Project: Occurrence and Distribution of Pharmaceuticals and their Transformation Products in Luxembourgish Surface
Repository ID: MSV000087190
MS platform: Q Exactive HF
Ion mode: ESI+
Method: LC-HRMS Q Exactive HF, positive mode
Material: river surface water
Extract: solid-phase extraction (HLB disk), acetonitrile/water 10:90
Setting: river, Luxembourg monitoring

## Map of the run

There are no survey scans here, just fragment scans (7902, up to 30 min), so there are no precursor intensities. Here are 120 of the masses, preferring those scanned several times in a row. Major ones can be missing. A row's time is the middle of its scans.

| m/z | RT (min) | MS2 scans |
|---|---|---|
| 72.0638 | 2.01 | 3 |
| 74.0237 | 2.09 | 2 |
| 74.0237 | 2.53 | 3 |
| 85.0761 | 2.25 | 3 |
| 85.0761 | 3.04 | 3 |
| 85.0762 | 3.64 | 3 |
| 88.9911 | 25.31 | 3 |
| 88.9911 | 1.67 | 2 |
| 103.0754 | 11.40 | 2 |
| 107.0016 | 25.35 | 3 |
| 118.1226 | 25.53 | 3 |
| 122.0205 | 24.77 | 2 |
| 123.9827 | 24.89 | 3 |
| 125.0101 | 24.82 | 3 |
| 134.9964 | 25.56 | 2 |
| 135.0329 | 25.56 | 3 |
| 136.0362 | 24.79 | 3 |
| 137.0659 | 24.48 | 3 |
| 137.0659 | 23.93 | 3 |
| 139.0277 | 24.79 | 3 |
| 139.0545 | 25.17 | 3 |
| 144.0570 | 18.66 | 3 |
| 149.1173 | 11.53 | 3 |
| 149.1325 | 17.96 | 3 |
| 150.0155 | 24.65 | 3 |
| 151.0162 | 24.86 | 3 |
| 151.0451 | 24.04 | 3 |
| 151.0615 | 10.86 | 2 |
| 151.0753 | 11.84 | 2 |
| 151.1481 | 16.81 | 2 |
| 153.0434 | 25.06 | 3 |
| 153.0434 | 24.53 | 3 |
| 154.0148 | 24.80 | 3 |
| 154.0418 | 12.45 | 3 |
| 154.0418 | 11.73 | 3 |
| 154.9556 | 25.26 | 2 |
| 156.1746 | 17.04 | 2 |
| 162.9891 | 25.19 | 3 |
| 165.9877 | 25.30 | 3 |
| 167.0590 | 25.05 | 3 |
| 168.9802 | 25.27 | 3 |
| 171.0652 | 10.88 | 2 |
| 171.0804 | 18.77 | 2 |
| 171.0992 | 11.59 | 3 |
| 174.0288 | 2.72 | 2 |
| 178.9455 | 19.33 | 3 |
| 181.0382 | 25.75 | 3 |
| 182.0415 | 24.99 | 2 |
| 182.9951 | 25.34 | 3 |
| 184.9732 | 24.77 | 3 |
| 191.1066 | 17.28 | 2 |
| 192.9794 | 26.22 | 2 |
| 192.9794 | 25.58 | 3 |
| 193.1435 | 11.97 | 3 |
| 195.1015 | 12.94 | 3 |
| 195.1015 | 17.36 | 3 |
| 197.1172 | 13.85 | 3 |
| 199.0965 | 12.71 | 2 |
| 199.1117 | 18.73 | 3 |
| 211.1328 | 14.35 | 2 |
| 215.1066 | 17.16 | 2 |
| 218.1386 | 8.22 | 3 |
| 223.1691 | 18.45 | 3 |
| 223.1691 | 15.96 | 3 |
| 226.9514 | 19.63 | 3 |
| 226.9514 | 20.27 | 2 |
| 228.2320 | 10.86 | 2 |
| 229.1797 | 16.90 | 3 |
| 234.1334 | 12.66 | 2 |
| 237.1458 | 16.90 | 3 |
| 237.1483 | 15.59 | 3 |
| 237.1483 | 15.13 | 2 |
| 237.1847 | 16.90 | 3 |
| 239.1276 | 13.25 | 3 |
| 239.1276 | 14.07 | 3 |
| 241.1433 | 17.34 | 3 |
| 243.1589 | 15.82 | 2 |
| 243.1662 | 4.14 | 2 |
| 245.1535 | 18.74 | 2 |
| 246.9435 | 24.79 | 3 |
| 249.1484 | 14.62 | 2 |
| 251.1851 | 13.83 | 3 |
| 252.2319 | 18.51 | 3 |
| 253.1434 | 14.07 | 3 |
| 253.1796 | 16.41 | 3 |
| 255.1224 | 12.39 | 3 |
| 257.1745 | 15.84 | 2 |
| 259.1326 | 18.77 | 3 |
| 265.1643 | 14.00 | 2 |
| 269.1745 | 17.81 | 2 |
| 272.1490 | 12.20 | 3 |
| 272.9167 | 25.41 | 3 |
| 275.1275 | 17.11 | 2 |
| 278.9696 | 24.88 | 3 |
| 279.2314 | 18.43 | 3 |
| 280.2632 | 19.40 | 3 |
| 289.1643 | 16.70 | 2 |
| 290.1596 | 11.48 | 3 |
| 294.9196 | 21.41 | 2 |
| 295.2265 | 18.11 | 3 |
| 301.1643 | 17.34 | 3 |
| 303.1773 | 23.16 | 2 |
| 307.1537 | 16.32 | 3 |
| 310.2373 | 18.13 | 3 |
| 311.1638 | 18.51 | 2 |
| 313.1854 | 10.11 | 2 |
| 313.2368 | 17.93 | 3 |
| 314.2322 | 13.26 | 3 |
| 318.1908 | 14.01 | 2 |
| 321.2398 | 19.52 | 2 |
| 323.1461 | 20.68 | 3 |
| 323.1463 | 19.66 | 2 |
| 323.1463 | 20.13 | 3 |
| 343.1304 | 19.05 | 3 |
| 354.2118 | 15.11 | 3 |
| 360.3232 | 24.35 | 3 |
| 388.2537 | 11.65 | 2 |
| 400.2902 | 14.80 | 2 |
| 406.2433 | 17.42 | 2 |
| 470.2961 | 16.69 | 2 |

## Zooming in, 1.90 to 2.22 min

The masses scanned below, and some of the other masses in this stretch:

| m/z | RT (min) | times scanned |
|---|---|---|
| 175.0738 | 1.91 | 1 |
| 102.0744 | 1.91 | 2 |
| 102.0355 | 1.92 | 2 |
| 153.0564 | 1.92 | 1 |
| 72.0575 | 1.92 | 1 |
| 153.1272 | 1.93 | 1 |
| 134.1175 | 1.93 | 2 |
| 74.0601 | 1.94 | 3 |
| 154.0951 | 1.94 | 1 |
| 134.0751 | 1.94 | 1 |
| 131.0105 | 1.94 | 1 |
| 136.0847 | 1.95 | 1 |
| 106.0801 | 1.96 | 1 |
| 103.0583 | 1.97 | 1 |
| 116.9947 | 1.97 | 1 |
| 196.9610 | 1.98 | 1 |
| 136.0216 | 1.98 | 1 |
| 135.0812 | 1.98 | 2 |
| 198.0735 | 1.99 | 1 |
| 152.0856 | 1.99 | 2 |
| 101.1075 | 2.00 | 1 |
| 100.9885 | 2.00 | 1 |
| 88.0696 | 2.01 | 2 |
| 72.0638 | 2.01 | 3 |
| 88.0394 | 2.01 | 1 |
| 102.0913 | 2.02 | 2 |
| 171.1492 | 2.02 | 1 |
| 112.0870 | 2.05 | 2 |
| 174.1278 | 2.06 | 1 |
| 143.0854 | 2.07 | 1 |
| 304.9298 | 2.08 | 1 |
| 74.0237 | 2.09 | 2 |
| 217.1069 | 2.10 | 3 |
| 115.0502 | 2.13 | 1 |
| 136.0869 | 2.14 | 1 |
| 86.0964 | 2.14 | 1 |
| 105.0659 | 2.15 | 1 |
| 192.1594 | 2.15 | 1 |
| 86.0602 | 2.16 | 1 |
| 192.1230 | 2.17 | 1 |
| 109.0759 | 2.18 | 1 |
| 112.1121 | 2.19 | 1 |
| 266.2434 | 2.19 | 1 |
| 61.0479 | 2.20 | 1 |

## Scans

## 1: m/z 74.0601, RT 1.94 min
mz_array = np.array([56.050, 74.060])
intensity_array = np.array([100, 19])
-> The ion is C3H8NO+. May be an in-source fragment.
Peaks:
56.050 C3H6N+
74.060 C3H8NO+ (precursor)

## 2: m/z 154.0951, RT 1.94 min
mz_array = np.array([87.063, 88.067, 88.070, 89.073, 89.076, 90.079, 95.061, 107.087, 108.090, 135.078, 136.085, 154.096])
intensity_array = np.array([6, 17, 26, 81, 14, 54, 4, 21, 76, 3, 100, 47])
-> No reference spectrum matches. No formula scored well. Precursor loses H2O to 136.085, CH2O2 to 108.090, CH2O2 + H2O to 90.079.

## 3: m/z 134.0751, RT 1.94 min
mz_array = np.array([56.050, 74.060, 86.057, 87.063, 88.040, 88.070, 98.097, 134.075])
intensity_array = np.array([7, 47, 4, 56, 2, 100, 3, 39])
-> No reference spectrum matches. No formula scored well. Precursor loses CH2O2 to 88.070. By mass alone: 56.050 C3H6N+.

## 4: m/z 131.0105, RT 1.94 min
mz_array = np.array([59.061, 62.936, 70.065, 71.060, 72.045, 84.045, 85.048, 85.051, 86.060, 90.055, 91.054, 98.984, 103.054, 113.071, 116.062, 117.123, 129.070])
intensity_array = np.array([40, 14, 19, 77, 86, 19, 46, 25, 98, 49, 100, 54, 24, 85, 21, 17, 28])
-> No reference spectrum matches. No formula scored well. Precursor loses CH4O to 98.984.

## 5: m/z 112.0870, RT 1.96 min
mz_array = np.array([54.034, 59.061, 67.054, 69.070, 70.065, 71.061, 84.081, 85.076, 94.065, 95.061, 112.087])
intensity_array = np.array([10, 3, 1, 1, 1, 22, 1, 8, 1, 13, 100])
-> The ion is C5H10N3+.
Peaks:
54.034 C3H4N+
59.061 C2H7N2+
71.061 C3H7N2+
85.076 C4H9N2+
95.061 C5H7N2+
112.087 C5H10N3+ (precursor)

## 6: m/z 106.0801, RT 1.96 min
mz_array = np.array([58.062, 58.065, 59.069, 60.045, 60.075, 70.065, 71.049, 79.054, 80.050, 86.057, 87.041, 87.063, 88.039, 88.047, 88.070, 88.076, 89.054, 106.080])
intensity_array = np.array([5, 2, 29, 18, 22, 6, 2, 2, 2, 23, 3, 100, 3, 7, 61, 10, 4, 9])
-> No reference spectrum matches. No formula scored well. Precursor loses H2O to 88.070, CH2O2 to 60.075.

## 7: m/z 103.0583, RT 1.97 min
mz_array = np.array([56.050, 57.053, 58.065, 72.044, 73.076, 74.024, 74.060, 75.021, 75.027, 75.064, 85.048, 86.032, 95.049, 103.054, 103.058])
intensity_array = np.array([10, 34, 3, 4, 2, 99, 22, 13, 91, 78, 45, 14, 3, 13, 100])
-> The ion is C4H8NO2+. What was isolated is the M+1 isotope of that ion.

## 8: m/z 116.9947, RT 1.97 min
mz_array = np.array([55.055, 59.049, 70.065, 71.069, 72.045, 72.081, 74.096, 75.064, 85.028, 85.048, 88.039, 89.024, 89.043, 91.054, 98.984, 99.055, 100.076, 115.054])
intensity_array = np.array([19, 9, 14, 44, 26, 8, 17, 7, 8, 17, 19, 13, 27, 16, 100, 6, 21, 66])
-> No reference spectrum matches. No formula scored well. Precursor loses H2O to 98.984.

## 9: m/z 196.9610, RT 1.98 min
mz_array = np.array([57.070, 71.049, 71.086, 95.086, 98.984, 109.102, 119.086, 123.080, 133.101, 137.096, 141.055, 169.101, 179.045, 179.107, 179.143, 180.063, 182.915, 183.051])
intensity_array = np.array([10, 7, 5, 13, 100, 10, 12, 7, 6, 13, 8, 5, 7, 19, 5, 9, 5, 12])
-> The ion at 98.984 would be the monomer if this is a proton-bound dimer. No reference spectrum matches. No formula scored well. Precursor loses H3PO4 to 98.984.

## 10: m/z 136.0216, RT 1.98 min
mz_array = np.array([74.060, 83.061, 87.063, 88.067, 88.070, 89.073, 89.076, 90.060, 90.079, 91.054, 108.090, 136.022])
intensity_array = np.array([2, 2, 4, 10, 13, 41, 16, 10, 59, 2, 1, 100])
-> Best ion formula, uncertain: C7H6NS+. This spectrum alone may not be enough to confirm it.

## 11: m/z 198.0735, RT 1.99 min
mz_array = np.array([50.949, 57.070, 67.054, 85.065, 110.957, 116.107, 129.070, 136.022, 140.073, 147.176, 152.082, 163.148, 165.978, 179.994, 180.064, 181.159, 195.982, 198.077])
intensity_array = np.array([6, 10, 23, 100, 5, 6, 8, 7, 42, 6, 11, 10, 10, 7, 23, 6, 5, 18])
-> Best ion formula, uncertain: C7H13NNaO4+.
Peaks:
57.070 C4H9+
67.054 C5H7+
85.065 C5H9O+
180.064 C7H11NNaO3+

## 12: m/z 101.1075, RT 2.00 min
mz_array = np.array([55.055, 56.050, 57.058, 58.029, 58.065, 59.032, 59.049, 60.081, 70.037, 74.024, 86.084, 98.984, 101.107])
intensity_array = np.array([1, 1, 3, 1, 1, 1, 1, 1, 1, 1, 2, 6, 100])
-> The ion is C5H13N2+.
Peaks:
55.055 C4H7+
56.050 C3H6N+
58.065 C3H8N+
60.081 C3H10N+
101.107 C5H13N2+ (precursor)

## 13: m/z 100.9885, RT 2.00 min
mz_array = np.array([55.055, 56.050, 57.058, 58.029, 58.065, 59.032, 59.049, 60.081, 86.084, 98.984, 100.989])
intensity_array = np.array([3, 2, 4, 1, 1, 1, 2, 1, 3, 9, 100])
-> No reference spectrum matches. No formula scored well.

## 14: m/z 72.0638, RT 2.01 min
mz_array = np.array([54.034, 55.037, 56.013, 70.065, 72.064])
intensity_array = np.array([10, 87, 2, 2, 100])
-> The ion is C3H7N2+. What was isolated is the M+1 isotope of that ion.

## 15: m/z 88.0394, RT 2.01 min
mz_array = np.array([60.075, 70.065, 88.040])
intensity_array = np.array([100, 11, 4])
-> The ion is C3H6NO2+.

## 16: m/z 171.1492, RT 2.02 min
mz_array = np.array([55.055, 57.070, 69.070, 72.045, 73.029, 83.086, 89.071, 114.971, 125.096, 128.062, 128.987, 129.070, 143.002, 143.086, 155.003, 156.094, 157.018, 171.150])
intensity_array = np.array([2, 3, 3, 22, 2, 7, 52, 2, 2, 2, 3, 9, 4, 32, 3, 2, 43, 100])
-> Tentatively 3-Cyclohexyl-1,1-dimethylurea, CN(C)C(=O)NC1CCCCC1 or a related isomer (C9H18N2O, [M+H]+).

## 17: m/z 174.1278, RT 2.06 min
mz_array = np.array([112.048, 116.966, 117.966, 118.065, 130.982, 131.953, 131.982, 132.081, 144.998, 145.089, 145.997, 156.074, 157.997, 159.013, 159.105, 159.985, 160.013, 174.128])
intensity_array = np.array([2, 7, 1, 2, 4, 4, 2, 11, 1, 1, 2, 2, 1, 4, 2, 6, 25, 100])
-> The ion is C12H16N+. A better scan would help confirm this.

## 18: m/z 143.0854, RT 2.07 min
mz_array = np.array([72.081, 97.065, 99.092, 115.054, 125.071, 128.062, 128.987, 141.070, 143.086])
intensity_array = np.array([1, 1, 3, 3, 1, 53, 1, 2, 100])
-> The ion is C11H11+.
Peaks:
115.054 C9H7+
128.062 C10H8+•
143.086 C11H11+ (precursor)

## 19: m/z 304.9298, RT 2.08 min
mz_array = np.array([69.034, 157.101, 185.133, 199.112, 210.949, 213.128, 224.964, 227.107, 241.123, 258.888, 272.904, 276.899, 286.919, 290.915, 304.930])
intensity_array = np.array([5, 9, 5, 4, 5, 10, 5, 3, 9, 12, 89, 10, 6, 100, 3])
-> C8H9Cl3O4P+; most likely C8H8Cl3O4P as [M+H]+. No structure assigned.
Peaks:
69.034 C4H5O+
224.964 C8H8Cl3O+
258.888 C6H3Cl3O3P+
272.904 C7H5Cl3O3P+
276.899 C6H5Cl3O4P+
286.919 C8H7Cl3O3P+
290.915 C7H7Cl3O4P+
304.930 C8H9Cl3O4P+ (precursor)
Possible structures for C8H8Cl3O4P [M+H]+ (probability):
dimethyl (2,4,5-trichlorophenyl) phosphate, COP(=O)(OC)Oc1cc(Cl)c(Cl)cc1Cl 0.12
none of these 0.88

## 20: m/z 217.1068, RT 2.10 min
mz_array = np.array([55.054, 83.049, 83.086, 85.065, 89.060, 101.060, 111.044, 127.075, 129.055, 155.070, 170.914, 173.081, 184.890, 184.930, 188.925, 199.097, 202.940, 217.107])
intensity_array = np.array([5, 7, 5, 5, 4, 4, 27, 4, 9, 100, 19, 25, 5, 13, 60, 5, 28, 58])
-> C10H17O5+; most likely C10H16O5 as [M+H]+. No structure assigned.
Peaks:
55.054 C4H7+
83.049 C5H7O+
83.086 C6H11+
85.065 C5H9O+
101.060 C5H9O2+
111.044 C6H7O2+
129.055 C6H9O3+
155.070 C8H11O3+
173.081 C8H13O4+
199.097 C10H15O4+
217.107 C10H17O5+ (precursor)
Possible structures (probability):
Lactone G (AA-DEG), O=C1CCCCC(=O)OCCOCCO1 as [M+H]+ 0.21
bis(2-hydroxyethyl) hexanedioate, O=C(CCCCC(=O)OCCO)OCCO as [M+H-H2O]+ 0.06
none of these 0.73

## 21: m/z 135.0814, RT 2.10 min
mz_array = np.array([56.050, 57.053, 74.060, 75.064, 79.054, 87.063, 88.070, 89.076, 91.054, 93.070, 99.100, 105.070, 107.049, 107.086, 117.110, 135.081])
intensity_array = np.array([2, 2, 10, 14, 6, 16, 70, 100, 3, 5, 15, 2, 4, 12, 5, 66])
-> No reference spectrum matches. No formula scored well. Precursor loses CO to 107.086, CH2O2 to 89.076. By mass alone: 107.086 C8H11+, 93.070 C7H9+, 79.054 C6H7+.

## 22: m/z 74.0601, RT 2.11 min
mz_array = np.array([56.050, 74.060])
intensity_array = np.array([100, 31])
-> C3H8NO+; most likely C3H7NO as [M+H]+. No structure assigned.
Peaks:
56.050 C3H6N+
74.060 C3H8NO+ (precursor)
Possible structures for C3H7NO [M+H]+ (probability):
Aminoacetone, CC(=O)CN 0.28
none of these 0.72

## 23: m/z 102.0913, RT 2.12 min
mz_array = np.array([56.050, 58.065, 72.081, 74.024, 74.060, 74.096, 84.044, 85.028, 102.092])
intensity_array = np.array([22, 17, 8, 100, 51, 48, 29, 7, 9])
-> The ion is C5H12NO+.
Peaks:
56.050 C3H6N+
58.065 C3H8N+
72.081 C4H10N+
74.060 C3H8NO+
74.096 C4H12N+
102.092 C5H12NO+ (precursor)

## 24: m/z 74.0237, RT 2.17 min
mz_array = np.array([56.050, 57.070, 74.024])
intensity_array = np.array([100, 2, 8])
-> The ion is C2H4NO2+. May be an in-source fragment.

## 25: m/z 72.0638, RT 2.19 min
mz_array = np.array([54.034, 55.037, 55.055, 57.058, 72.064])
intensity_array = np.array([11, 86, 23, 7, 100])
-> The ion is C3H7N2+. What was isolated is the M+1 isotope of that ion.

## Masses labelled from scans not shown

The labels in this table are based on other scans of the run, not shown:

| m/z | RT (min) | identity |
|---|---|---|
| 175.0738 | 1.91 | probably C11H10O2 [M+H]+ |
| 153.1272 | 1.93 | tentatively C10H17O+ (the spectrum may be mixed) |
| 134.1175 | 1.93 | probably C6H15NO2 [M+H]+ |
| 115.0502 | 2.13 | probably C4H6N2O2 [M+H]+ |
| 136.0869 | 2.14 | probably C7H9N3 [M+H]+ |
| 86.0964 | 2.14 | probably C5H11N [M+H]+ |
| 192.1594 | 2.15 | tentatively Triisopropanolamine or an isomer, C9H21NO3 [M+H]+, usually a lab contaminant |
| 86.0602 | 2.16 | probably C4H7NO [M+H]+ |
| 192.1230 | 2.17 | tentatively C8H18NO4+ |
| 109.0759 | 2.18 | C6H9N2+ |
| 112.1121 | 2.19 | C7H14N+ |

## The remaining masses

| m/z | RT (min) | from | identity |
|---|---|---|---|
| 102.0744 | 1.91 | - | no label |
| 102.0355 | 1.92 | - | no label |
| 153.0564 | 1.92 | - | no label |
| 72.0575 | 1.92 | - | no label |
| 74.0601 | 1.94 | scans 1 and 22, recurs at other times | probably C3H7NO [M+H]+ (perhaps background, or a peak's tail) |
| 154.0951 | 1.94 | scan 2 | no label |
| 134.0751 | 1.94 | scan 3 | no label |
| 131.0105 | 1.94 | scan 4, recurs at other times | no label (perhaps background, or a peak's tail) |
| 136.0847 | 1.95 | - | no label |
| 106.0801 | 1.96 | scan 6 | no label |
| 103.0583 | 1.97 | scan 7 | perhaps an isotope peak of C4H8NO2+ |
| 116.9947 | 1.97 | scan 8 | no label |
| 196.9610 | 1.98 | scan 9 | no label |
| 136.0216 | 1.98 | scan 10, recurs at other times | tentatively C7H6NS+ (perhaps background, or a peak's tail) |
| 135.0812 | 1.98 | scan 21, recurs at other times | no label (perhaps background, or a peak's tail) |
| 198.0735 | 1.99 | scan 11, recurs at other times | tentatively C7H13NNaO4+ (perhaps background, or a peak's tail) |
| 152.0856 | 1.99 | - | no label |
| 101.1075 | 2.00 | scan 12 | C5H13N2+ |
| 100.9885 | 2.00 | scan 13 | no label |
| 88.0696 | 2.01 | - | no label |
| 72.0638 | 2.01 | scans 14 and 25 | perhaps an isotope peak of C3H7N2+ |
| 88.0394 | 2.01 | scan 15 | probably C3H6NO2+ |
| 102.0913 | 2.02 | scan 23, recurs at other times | C5H12NO+ (perhaps background, or a peak's tail) |
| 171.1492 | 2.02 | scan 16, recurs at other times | tentatively 3-Cyclohexyl-1,1-dimethylurea or an isomer, C9H18N2O [M+H]+ (perhaps background, or a peak's tail) |
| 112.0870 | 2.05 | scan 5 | C5H10N3+ |
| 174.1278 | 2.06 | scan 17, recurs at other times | probably C12H16N+ (perhaps background, or a peak's tail) |
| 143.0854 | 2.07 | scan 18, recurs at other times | C11H11+ (perhaps background, or a peak's tail) |
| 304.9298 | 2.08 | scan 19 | probably C8H8Cl3O4P [M+H]+ |
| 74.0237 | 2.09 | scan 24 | probably C2H4NO2+ |
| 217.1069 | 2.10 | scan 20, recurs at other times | probably C10H16O5 [M+H]+ (perhaps background, or a peak's tail) |
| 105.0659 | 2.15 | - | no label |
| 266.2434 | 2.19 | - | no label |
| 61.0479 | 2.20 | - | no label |